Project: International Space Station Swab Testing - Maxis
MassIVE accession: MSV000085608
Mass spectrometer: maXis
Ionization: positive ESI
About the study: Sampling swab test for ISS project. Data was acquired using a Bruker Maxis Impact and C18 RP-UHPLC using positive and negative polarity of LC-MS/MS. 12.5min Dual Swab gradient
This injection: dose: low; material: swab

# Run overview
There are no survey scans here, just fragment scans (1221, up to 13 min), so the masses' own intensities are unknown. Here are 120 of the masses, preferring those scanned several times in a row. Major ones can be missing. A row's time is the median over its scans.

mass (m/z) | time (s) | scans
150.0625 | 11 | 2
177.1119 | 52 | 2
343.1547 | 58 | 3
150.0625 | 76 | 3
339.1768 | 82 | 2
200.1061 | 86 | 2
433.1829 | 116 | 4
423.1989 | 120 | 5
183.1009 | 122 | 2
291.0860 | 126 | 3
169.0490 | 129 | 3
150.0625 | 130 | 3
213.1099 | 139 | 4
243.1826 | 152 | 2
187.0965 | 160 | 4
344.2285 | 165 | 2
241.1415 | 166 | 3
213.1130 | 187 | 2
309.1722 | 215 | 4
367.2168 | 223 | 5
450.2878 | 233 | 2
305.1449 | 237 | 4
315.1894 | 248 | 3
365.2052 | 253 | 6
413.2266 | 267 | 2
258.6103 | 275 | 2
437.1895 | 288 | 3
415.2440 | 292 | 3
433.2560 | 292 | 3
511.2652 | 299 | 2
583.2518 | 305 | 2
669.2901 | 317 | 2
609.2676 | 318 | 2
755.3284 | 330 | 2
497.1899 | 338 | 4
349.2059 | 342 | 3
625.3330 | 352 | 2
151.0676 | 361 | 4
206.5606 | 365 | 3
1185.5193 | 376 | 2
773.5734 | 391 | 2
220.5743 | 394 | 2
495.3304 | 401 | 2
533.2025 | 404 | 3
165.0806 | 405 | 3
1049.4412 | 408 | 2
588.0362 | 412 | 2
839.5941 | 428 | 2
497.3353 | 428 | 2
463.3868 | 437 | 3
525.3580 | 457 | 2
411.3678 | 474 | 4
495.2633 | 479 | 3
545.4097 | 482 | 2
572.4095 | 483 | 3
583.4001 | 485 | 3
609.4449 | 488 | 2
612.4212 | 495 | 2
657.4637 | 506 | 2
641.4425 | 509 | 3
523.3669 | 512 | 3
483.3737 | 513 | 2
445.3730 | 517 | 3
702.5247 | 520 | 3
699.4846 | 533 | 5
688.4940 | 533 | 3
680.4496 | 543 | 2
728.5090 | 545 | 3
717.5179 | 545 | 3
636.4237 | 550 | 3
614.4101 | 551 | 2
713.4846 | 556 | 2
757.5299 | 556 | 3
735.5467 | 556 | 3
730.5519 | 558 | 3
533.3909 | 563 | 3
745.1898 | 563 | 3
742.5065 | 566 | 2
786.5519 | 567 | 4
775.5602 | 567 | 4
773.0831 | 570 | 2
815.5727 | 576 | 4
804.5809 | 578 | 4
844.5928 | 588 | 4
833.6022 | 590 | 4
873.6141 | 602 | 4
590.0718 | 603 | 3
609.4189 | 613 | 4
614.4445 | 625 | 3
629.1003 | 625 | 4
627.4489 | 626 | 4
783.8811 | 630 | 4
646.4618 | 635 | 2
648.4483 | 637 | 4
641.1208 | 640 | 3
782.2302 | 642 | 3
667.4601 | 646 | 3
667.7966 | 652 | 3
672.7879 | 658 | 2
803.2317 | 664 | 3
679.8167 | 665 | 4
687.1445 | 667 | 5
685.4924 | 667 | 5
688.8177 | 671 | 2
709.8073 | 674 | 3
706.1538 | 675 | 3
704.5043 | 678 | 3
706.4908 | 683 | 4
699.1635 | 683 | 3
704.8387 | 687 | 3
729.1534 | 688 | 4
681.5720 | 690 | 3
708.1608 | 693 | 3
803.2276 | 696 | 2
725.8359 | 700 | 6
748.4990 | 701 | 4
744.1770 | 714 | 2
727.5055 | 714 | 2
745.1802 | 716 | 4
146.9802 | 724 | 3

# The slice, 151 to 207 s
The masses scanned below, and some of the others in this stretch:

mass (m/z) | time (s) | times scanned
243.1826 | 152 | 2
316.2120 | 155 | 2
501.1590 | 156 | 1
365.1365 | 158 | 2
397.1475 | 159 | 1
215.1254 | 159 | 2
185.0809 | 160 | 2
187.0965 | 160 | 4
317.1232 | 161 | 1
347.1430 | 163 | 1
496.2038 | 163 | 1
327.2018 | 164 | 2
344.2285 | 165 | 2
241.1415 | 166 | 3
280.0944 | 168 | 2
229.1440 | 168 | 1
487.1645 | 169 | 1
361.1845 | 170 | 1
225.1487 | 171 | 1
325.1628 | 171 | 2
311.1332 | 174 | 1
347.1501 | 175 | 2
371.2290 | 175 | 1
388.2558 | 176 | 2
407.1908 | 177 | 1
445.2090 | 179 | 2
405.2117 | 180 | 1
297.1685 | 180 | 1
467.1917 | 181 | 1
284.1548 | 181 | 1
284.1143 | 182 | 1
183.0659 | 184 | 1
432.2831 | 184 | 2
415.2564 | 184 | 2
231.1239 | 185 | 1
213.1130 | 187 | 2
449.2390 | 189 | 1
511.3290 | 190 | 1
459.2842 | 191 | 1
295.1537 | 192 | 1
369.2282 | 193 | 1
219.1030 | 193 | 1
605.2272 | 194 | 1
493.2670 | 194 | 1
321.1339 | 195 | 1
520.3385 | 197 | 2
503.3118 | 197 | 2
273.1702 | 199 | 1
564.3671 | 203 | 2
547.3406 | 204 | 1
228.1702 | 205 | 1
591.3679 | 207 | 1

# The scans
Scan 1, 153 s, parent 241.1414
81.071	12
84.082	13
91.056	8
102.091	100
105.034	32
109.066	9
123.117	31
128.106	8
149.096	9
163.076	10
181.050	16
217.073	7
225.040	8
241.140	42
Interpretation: By mass alone: 84.082 C5H10N+.

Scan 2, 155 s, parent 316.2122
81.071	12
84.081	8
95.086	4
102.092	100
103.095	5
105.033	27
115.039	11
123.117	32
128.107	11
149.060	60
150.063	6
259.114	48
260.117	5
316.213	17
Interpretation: C16H30NO5+; most likely C16H29NO5 as [M+H]+. No structure assigned. Class: Fatty Acyls.
Peak formulas, by exact mass:
316.213 = C16H30NO5+ (precursor)
149.060 = C9H9O2+
128.107 = C7H14NO+
123.117 = C9H15+
115.039 = C5H7O3+
105.033 = C7H5O+
102.092 = C5H12NO+
84.081 = C5H10N+
81.071 = C6H9+
Ranked candidates for C16H29NO5 [M+H]+:
0.21 COC(=O)CCC(=O)OCCN1C(C)(C)CC(O)CC1(C)C
0.06 COC(=O)CCC(=O)OC1CC(C)(C)N(CCO)C(C)(C)C1 (in silico)
0.73 something else

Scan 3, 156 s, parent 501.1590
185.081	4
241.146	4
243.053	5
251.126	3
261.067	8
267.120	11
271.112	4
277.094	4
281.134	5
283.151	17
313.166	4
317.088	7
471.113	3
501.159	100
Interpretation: Ion formula probably C20H30NaO13+. The call may need more than this one scan.
Peak formulas, by exact mass:
501.159 = C20H30NaO13+ (precursor)
471.113 = C18H24NaO13+
283.151 = C13H24NaO5+
281.134 = C13H22NaO5+
277.094 = C11H17O8+
267.120 = C12H20NaO5+
243.053 = C10H11O7+
241.146 = C13H21O4+

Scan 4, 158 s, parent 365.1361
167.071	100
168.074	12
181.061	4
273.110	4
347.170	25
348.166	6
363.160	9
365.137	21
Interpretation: [M+Na]+ of C20H22O5; best candidate, uncertain: Di(propylene glycol) dibenzoate, CC(COCC(C)OC(=O)c1ccccc1)OC(=O)c1ccccc1. Class: Benzene and substituted derivatives. Another ion of the same compound would help confirm this.
Peak formulas, by exact mass:
365.137 = C20H22NaO5+ (precursor)
167.071 = C9H11O3+

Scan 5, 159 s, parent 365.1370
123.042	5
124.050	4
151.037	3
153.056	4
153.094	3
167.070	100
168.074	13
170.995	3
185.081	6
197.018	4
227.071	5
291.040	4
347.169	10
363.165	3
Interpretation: [M+Na]+ of C20H22O5; best candidate, uncertain: Di(propylene glycol) dibenzoate, CC(COCC(C)OC(=O)c1ccccc1)OC(=O)c1ccccc1. Another ion of the same compound would help confirm this.
Peak formulas, by exact mass:
153.056 = C8H9O3+
123.042 = C5H8NaO2+

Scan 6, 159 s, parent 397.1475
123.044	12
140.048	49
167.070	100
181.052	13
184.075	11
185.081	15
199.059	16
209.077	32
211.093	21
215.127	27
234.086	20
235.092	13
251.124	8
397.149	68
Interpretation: Not annotated.

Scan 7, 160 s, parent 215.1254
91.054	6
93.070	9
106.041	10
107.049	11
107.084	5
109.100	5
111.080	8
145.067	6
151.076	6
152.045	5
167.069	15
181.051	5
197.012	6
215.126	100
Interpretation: Ranked ion formulas (unconfirmed): C9H20NaO4+, score 0.72; C11H19O4+, score 0.22. Top candidate: [M+Na]+ of C9H20O4. Under C9H20NaO4+: fragments: 93.070 C7H9+, 91.054 C7H7+.

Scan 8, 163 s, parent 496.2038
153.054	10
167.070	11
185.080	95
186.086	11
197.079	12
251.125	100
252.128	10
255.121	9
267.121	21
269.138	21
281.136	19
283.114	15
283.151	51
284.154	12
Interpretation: C20H34NO13+; most likely C20H30O13 as [M+NH4]+. No structure assigned.

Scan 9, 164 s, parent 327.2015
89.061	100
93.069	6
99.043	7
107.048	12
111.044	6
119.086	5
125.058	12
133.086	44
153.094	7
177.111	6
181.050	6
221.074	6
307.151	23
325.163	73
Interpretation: [M+H]+ of C14H30O8; best candidate, uncertain: heptaethylene glycol, OCCOCCOCCOCCOCCOCCOCCO.
Peak formulas, by exact mass:
177.111 = C8H17O4+
133.086 = C6H13O3+
119.086 = C9H11+
111.044 = C6H7O2+
107.048 = C7H7O+
99.043 = C5H7O2+
93.069 = C7H9+
89.061 = C4H9O2+
Ranked candidates for C14H30O8 [M+H]+:
0.56 heptaethylene glycol, OCCOCCOCCOCCOCCOCCOCCO
0.44 something else

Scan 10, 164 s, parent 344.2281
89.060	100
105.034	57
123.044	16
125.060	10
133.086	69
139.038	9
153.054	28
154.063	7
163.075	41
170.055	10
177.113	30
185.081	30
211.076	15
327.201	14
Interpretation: Appears at about the same time as scan 9, and together they fit one molecule, C14H30O8, as [M+H]+ there and [M+NH4]+ here. [M+NH4]+ of C14H30O8: heptaethylene glycol, OCCOCCOCCOCCOCCOCCOCCO.
Peak formulas, by exact mass:
327.201 = C14H31O8+
185.081 = C9H13O4+
177.113 = C8H17O4+ from *CCOCCOCCOCCO
163.075 = C10H11O2+
153.054 = C8H9O3+
139.038 = C7H7O3+
133.086 = C6H13O3+ from *CCOCCOCCO
125.060 = C7H9O2+
123.044 = C7H7O2+
105.034 = C7H5O+
89.060 = C4H9O2+ from *CCOCCO
Ranked candidates for C14H30O8 [M+NH4]+:
0.90 heptaethylene glycol, OCCOCCOCCOCCOCCOCCOCCO
0.10 something else

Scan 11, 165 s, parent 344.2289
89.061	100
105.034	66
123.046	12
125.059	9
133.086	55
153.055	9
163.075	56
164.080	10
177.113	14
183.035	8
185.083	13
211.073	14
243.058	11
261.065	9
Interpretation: Appears at about the same time as scan 9, and together they fit one molecule, C14H30O8, as [M+H]+ there and [M+NH4]+ here. [M+NH4]+ of C14H30O8, probably heptaethylene glycol, OCCOCCOCCOCCOCCOCCOCCO.
Peak formulas, by exact mass:
185.083 = C9H13O4+
177.113 = C8H17O4+ from *CCOCCOCCOCCO
163.075 = C10H11O2+
153.055 = C8H9O3+
133.086 = C6H13O3+ from *CCOCCOCCO
125.059 = C7H9O2+
123.046 = C7H7O2+
105.034 = C7H5O+
89.061 = C4H9O2+ from *CCOCCO
Ranked candidates for C14H30O8 [M+NH4]+:
0.90 heptaethylene glycol, OCCOCCOCCOCCOCCOCCOCCO
0.10 something else

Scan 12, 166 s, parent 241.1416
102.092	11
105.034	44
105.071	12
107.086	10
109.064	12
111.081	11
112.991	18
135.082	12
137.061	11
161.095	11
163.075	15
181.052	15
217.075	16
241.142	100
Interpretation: No confident match or formula.

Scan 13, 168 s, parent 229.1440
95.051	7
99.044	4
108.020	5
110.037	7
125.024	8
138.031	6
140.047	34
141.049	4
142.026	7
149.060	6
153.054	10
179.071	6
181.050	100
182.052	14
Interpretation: Ion formula probably C12H21O4+. This scan alone may not settle the call. Much of the strong signal is not assigned to this ion.

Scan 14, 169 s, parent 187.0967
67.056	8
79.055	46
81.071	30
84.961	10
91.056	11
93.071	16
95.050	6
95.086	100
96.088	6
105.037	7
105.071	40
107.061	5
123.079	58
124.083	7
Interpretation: C9H15O4+; most likely C9H14O4 as [M+H]+. No structure assigned.
Peak formulas, by exact mass:
123.079 = C8H11O+
105.071 = C8H9+
95.086 = C7H11+
95.050 = C6H7O+
93.071 = C7H9+
91.056 = C7H7+
81.071 = C6H9+
79.055 = C6H7+
67.056 = C5H7+

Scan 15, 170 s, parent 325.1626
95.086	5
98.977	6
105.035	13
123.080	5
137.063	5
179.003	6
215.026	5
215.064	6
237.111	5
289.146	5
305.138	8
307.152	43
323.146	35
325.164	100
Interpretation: Mass differences fit H2O to 307.152. Ranked ion formulas (unconfirmed): C17H25O6+, score 0.72; C12H25N2O8+, score 0.24. Top candidate: [M+H]+ of C17H24O6. Under C17H25O6+: assigned ions: 307.152 C17H23O5+, 289.146 C17H21O4+, 237.111 C13H17O4+, 123.080 C8H11O+, 105.035 C7H5O+, 95.086 C7H11+.

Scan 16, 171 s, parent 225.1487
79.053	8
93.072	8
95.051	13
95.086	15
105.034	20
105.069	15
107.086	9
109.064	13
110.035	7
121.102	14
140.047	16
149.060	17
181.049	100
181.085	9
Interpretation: Ion formula probably C13H21O3+. Much of the strong signal is not assigned to this ion.

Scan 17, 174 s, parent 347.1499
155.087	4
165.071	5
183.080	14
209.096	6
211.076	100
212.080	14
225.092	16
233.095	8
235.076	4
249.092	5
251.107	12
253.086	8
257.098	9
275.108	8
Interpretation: [M+H]+ of C19H22O6; a weak lead is Oc1ccc2cc1-c1cc(ccc1O)CC(O)C(O)CC(O)C(O)C2 or something close to it.
Peak formulas, by exact mass:
275.108 = C19H15O2+
257.098 = C19H13O+
253.086 = C16H13O3+
251.107 = C17H15O2+
249.092 = C17H13O2+
235.076 = C16H11O2+
233.095 = C17H13O+
225.092 = C15H13O2+
211.076 = C14H11O2+
209.096 = C15H13O+
183.080 = C13H11O+
165.071 = C13H9+
155.087 = C12H11+
Ranked candidates for C19H22O6 [M+H]+:
0.35 Oc1ccc2cc1-c1cc(ccc1O)CC(O)C(O)CC(O)C(O)C2
0.11 Oc1ccc2cc1-c1cc(ccc1O)CC(O)C(O)C(O)CC(O)C2
0.54 something else

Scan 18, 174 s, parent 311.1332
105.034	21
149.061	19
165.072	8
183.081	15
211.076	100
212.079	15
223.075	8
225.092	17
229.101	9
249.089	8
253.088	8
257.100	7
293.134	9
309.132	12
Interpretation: Ion formula probably C11H20N4NaO5+. The call may need more than this one scan. Much of the strong signal is not assigned to this ion.

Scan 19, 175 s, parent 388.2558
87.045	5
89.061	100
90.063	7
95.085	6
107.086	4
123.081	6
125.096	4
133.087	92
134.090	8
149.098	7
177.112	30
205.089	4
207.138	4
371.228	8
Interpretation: [M+NH4]+ of C16H34O9, probably Octaethylene glycol, OCCOCCOCCOCCOCCOCCOCCOCCO. Class: Organooxygen compounds.
Peak formulas, by exact mass:
371.228 = C16H35O9+
177.112 = C8H17O4+ from *CCOCCOCCOCCO
149.098 = C10H13O+
133.087 = C6H13O3+ from *CCOCCOCCO
125.096 = C8H13O+
123.081 = C8H11O+
95.085 = C7H11+
89.061 = C4H9O2+ from *CCOCCO
87.045 = C4H7O2+
Ranked candidates for C16H34O9 [M+NH4]+:
0.85 Octaethylene glycol, OCCOCCOCCOCCOCCOCCOCCOCCO
0.15 something else

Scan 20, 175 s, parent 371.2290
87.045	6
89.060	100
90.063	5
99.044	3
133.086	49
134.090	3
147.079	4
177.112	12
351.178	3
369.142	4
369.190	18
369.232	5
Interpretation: Comes out with scan 19, and together they fit one molecule, C16H34O9, as [M+NH4]+ there and [M+H]+ here. [M+H]+ of C16H34O9, probably Octaethylene glycol, OCCOCCOCCOCCOCCOCCOCCOCCO. Class: Organooxygen compounds.
Peak formulas, by exact mass:
177.112 = C8H17O4+ from *CCOCCOCCOCCO
133.086 = C6H13O3+ from *CCOCCOCCO
89.060 = C4H9O2+ from *CCOCCO
87.045 = C4H7O2+
Ranked candidates for C16H34O9 [M+H]+:
0.85 Octaethylene glycol, OCCOCCOCCOCCOCCOCCOCCOCCO
0.15 something else

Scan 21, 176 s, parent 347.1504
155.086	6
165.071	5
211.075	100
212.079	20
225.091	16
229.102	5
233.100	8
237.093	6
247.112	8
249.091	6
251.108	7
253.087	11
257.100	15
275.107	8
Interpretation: C19H23O6+; most likely C19H22O6 as [M+H]+. No structure assigned.
Peak formulas, by exact mass:
275.107 = C19H15O2+
257.100 = C19H13O+
253.087 = C16H13O3+
251.108 = C17H15O2+
249.091 = C17H13O2+
247.112 = C18H15O+
237.093 = C16H13O2+
229.102 = C18H13+
225.091 = C15H13O2+
211.075 = C14H11O2+
165.071 = C13H9+
155.086 = C12H11+
Ranked candidates for C19H22O6 [M+H]+:
0.35 Oc1ccc2cc1-c1cc(ccc1O)CC(O)C(O)CC(O)C(O)C2
0.11 Oc1ccc2cc1-c1cc(ccc1O)CC(O)C(O)C(O)CC(O)C2
0.54 something else

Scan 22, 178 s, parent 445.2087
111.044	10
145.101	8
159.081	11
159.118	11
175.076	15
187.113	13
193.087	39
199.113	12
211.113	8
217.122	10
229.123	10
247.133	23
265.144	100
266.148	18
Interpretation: Level 2: C21H32O10 | [M+H]+ | CC(C=CC1(O)C2(C)COC1(C)CC(OC1OC(CO)C(O)C(O)C1O)C2)=CC(=O)O No standard was run, so an isomer is possible. (Lipids and lipid-like molecules / Prenol lipids).
Peak formulas, by exact mass:
265.144 = C15H21O4+
247.133 = C15H19O3+
229.123 = C15H17O2+
217.122 = C14H17O2+
211.113 = C15H15O+
199.113 = C14H15O+
193.087 = C11H13O3+
187.113 = C13H15O+
175.076 = C11H11O2+
159.118 = C12H15+
159.081 = C11H11O+
145.101 = C11H13+
111.044 = C6H7O2+

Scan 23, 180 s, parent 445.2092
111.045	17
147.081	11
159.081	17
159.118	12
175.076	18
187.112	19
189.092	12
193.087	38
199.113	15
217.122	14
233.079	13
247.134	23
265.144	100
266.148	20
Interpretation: Level 2: C21H32O10 | [M+H]+ | CC(C=CC1(O)C2(C)COC1(C)CC(OC1OC(CO)C(O)C(O)C1O)C2)=CC(=O)O A positional isomer or stereoisomer could give the same spectrum. Class: Lipids and lipid-like molecules / Prenol lipids.
Peak formulas, by exact mass:
265.144 = C15H21O4+
247.134 = C15H19O3+
217.122 = C14H17O2+
199.113 = C14H15O+
193.087 = C11H13O3+
189.092 = C12H13O2+
187.112 = C13H15O+
175.076 = C11H11O2+
159.118 = C12H15+
159.081 = C11H11O+
147.081 = C10H11O+
111.045 = C6H7O2+

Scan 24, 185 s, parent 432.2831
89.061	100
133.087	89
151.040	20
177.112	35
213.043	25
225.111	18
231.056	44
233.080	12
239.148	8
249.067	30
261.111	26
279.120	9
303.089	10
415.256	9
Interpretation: [M+NH4]+ of C18H38O10, probably Nonaethylene glycol, OCCOCCOCCOCCOCCOCCOCCOCCOCCO. Class: Organooxygen compounds.
Peak formulas, by exact mass:
415.256 = C18H39O10+
239.148 = C10H23O6+ from *OCCOCCOCCOCCOCCO
225.111 = C12H17O4+
177.112 = C8H17O4+ from *CCOCCOCCOCCO
151.040 = C8H7O3+
133.087 = C6H13O3+ from *CCOCCOCCO
89.061 = C4H9O2+ from *CCOCCO
Ranked candidates for C18H38O10 [M+NH4]+:
0.82 Nonaethylene glycol, OCCOCCOCCOCCOCCOCCOCCOCCOCCO
0.18 something else

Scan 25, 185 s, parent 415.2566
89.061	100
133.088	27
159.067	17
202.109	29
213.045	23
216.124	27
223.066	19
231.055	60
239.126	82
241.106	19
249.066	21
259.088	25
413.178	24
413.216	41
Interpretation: Comes out with scan 24, and the two masses fit one molecule, C18H38O10, as [M+NH4]+ there and [M+H]+ here. The ion is then C18H39O10+.

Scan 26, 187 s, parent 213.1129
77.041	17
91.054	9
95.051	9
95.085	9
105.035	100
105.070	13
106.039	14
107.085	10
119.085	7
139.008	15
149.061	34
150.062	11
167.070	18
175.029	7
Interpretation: Ion formula C11H17O4+; adduct and structure open.
Peak formulas, by exact mass:
167.070 = C9H11O3+
149.061 = C9H9O2+
119.085 = C9H11+
107.085 = C8H11+
105.070 = C8H9+
105.035 = C7H5O+
95.085 = C7H11+
95.051 = C6H7O+
91.054 = C7H7+
77.041 = C6H5+

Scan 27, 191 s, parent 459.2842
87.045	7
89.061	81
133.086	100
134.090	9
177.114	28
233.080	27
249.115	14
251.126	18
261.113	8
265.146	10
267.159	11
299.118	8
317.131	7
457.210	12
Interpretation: [M+H]+ of C20H42O11, probably decaethylene glycol, OCCOCCOCCOCCOCCOCCOCCOCCOCCOCCO.
Peak formulas, by exact mass:
251.126 = C14H19O4+
249.115 = C14H17O4+
233.080 = C13H13O4+
177.114 = C8H17O4+ from *CCOCCOCCOCCO
133.086 = C6H13O3+ from *CCOCCOCCO
89.061 = C4H9O2+ from *CCOCCO
87.045 = C4H7O2+
Ranked candidates for C20H42O11 [M+H]+:
0.79 decaethylene glycol, OCCOCCOCCOCCOCCOCCOCCOCCOCCOCCO
0.21 something else

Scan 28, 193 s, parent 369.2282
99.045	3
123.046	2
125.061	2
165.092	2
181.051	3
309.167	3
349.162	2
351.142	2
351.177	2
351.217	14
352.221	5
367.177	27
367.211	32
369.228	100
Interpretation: Ion formula probably C18H34NaO6+. This scan alone may not settle the call.

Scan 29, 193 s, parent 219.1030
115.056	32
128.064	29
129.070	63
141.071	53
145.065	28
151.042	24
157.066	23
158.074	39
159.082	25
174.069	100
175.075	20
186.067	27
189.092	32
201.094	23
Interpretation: Ion formula C13H15O3+; adduct and structure open.
Peak formulas, by exact mass:
189.092 = C12H13O2+
159.082 = C11H11O+
157.066 = C11H9O+
145.065 = C10H9O+
141.071 = C11H9+
129.070 = C10H9+
115.056 = C9H7+

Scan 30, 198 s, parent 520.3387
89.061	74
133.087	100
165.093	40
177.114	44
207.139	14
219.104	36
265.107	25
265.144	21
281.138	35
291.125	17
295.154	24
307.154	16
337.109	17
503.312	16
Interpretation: [M+NH4]+ of C22H46O12; best candidate, uncertain: undecaethylene glycol, OCCOCCOCCOCCOCCOCCOCCOCCOCCOCCOCCO. Class: Organooxygen compounds.
Peak formulas, by exact mass:
503.312 = C22H47O12+
281.138 = C15H21O5+
265.144 = C15H21O4+
265.107 = C14H17O5+
219.104 = C13H15O3+
207.139 = C13H19O2+
177.114 = C8H17O4+
165.093 = C10H13O2+
133.087 = C6H13O3+
89.061 = C4H9O2+
Ranked candidates for C22H46O12 [M+NH4]+:
0.56 undecaethylene glycol, OCCOCCOCCOCCOCCOCCOCCOCCOCCOCCOCCO
0.03 CCOC(O)COCCOCCOCCOCCOCCOCCOCCOCCOCCO
0.41 something else

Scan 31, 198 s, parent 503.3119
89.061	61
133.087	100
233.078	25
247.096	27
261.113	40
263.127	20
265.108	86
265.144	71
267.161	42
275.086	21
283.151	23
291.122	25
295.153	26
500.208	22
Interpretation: Appears at about the same time as scan 30, and together they fit one molecule, C22H46O12, as [M+NH4]+ there and [M+H]+ here. [M+H]+ of C22H46O12, probably undecaethylene glycol, OCCOCCOCCOCCOCCOCCOCCOCCOCCOCCOCCO. Class: Organooxygen compounds. This scan alone may not settle the call.
Peak formulas, by exact mass:
267.161 = C15H23O4+
265.144 = C15H21O4+
265.108 = C14H17O5+
263.127 = C15H19O4+
261.113 = C15H17O4+
247.096 = C14H15O4+
133.087 = C6H13O3+ from *CCOCCOCCO
89.061 = C4H9O2+ from *CCOCCO
Ranked candidates for C22H46O12 [M+H]+:
0.76 undecaethylene glycol, OCCOCCOCCOCCOCCOCCOCCOCCOCCOCCOCCO
0.24 something else

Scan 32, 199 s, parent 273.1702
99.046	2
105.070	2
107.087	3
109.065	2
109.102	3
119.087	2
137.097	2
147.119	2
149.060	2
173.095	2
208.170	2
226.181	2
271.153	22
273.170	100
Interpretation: Ranked ion formulas (unconfirmed): C14H25O5+, score 0.51; C15H21N4O+, score 0.14. Top candidate: [M+H]+ of C14H24O5. Under C14H25O5+: peaks explained: 173.095 C12H13O+, 149.060 C9H9O2+, 137.097 C9H13O+, 119.087 C9H11+, 109.102 C8H13+, 109.065 C7H9O+, 107.087 C8H11+, 105.070 C8H9+, 99.046 C5H7O2+.

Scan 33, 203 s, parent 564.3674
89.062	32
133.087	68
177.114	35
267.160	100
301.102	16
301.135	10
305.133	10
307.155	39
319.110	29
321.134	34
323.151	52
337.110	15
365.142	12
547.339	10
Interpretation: By mass alone: 89.062 C4H9O2+. Commonly read as 89.062 (polyethylene glycol unit), though other structures fit. Ranked ion formulas (unconfirmed): C30H50N3O7+, score 0.24.

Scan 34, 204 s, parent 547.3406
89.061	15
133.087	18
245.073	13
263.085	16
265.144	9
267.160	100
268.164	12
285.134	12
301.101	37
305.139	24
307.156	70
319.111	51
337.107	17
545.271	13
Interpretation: By mass alone: 89.061 C4H9O2+. Commonly read as 89.061 (polyethylene glycol unit), though other structures fit. Ranked ion formulas (unconfirmed): C27H51N2O7S+, score 0.15.

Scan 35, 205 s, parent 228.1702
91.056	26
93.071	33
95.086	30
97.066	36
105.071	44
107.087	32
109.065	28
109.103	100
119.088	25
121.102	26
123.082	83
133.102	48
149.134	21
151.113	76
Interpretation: By mass alone: 123.082 C8H11O+, 121.102 C9H13+, 109.103 C8H13+, 107.087 C8H11+, 95.086 C7H11+, 93.071 C7H9+. Ranked ion formulas (unconfirmed): C11H22N3O2+, score 0.31.

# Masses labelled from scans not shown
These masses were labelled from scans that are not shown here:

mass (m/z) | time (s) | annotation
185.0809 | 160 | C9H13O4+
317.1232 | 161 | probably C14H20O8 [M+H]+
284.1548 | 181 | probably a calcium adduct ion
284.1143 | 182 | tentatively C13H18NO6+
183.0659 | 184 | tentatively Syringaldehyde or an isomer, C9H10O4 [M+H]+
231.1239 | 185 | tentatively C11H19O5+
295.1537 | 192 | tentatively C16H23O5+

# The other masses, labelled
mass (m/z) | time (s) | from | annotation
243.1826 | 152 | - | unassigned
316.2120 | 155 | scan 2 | probably C16H29NO5 [M+H]+
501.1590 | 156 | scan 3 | tentatively C20H30NaO13+
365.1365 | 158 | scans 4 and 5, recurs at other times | tentatively Di(propylene glycol) dibenzoate, C20H22O5 [M+Na]+, usually a lab contaminant (perhaps background, or a peak's tail)
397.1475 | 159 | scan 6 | unassigned
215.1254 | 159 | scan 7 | unassigned
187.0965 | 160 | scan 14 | probably C9H14O4 [M+H]+
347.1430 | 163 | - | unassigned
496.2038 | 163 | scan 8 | probably C20H30O13 [M+NH4]+
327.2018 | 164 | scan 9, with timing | probably [M+H]+ of the molecule that gives 344.2285 (heptaethylene glycol), usually a lab contaminant
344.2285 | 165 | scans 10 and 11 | heptaethylene glycol, C14H30O8 [M+NH4]+, usually a lab contaminant
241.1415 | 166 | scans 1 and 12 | unassigned
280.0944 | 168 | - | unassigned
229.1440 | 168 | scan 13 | tentatively C12H21O4+ (the spectrum may be mixed)
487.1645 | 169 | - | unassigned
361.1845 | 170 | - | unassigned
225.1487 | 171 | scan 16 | tentatively C13H21O3+ (the spectrum may be mixed)
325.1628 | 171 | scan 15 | unassigned
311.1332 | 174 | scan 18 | tentatively C11H20N4NaO5+ (the spectrum may be mixed)
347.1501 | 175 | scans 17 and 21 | tentatively Oc1ccc2cc1-c1cc(ccc1O)CC(O)C(O)CC(O)C(O)C2 or an isomer, C19H22O6 [M+H]+
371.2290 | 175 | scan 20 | likely Octaethylene glycol, C16H34O9 [M+H]+, usually a lab contaminant
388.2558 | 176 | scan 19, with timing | probably [M+NH4]+ of the molecule that gives 371.2290 (likely Octaethylene glycol), usually a lab contaminant
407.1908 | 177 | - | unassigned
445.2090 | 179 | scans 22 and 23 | putatively CC(C=CC1(O)C2(C)COC1(C)CC(OC1OC(CO)C(O)C(O)C1O)C2)=CC(=O)O or an isomer, C21H32O10 [M+H]+
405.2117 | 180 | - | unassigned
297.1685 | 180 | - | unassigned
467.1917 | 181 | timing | probably [M+Na]+ of the molecule that gives 445.2090 (C21H32O10)
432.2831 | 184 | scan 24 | likely Nonaethylene glycol, C18H38O10 [M+NH4]+, usually a lab contaminant
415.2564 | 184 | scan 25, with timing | probably [M+H]+ of the molecule that gives 432.2831 (likely Nonaethylene glycol), usually a lab contaminant
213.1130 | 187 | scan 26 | C11H17O4+
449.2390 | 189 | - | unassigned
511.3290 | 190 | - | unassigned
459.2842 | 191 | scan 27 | likely decaethylene glycol, C20H42O11 [M+H]+, usually a lab contaminant
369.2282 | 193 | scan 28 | tentatively C18H34NaO6+
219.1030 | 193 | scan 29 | C13H15O3+
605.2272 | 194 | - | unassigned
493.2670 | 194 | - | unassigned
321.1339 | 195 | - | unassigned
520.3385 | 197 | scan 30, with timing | probably [M+NH4]+ of the molecule that gives 503.3118 (likely undecaethylene glycol), usually a lab contaminant
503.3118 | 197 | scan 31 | likely undecaethylene glycol, C22H46O12 [M+H]+, usually a lab contaminant
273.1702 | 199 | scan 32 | unassigned
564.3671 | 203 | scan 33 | unassigned
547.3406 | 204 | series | probably an ethoxylated polymer, in a series with steps of C2H4O
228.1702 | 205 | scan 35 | unassigned
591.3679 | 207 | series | probably an ethoxylated polymer, in a series with steps of C2H4O

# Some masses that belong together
- At 165 s, 2 masses probably come from one molecule, heptaethylene glycol (C14H30O8), usually a lab contaminant: 344.2285 [M+NH4]+ and 327.2018 [M+H]+.
- At 175 s, 2 masses probably come from one molecule, likely Octaethylene glycol (C16H34O9), usually a lab contaminant: 371.2290 [M+H]+ and 388.2558 [M+NH4]+.
- At 179 s, 2 masses probably come from one molecule, putatively CC(C=CC1(O)C2(C)COC1(C)CC(OC1OC(CO)C(O)C(O)C1O)C2)=CC(=O)O or an isomer (C21H32O10): 445.2090 [M+H]+ and 467.1917 [M+Na]+.
- At 184 s, 2 masses probably come from one molecule, likely Nonaethylene glycol (C18H38O10), usually a lab contaminant: 432.2831 [M+NH4]+ and 415.2564 [M+H]+.
- At 197 s, 2 masses probably come from one molecule, likely undecaethylene glycol (C22H46O12), usually a lab contaminant: 503.3118 [M+H]+ and 520.3385 [M+NH4]+.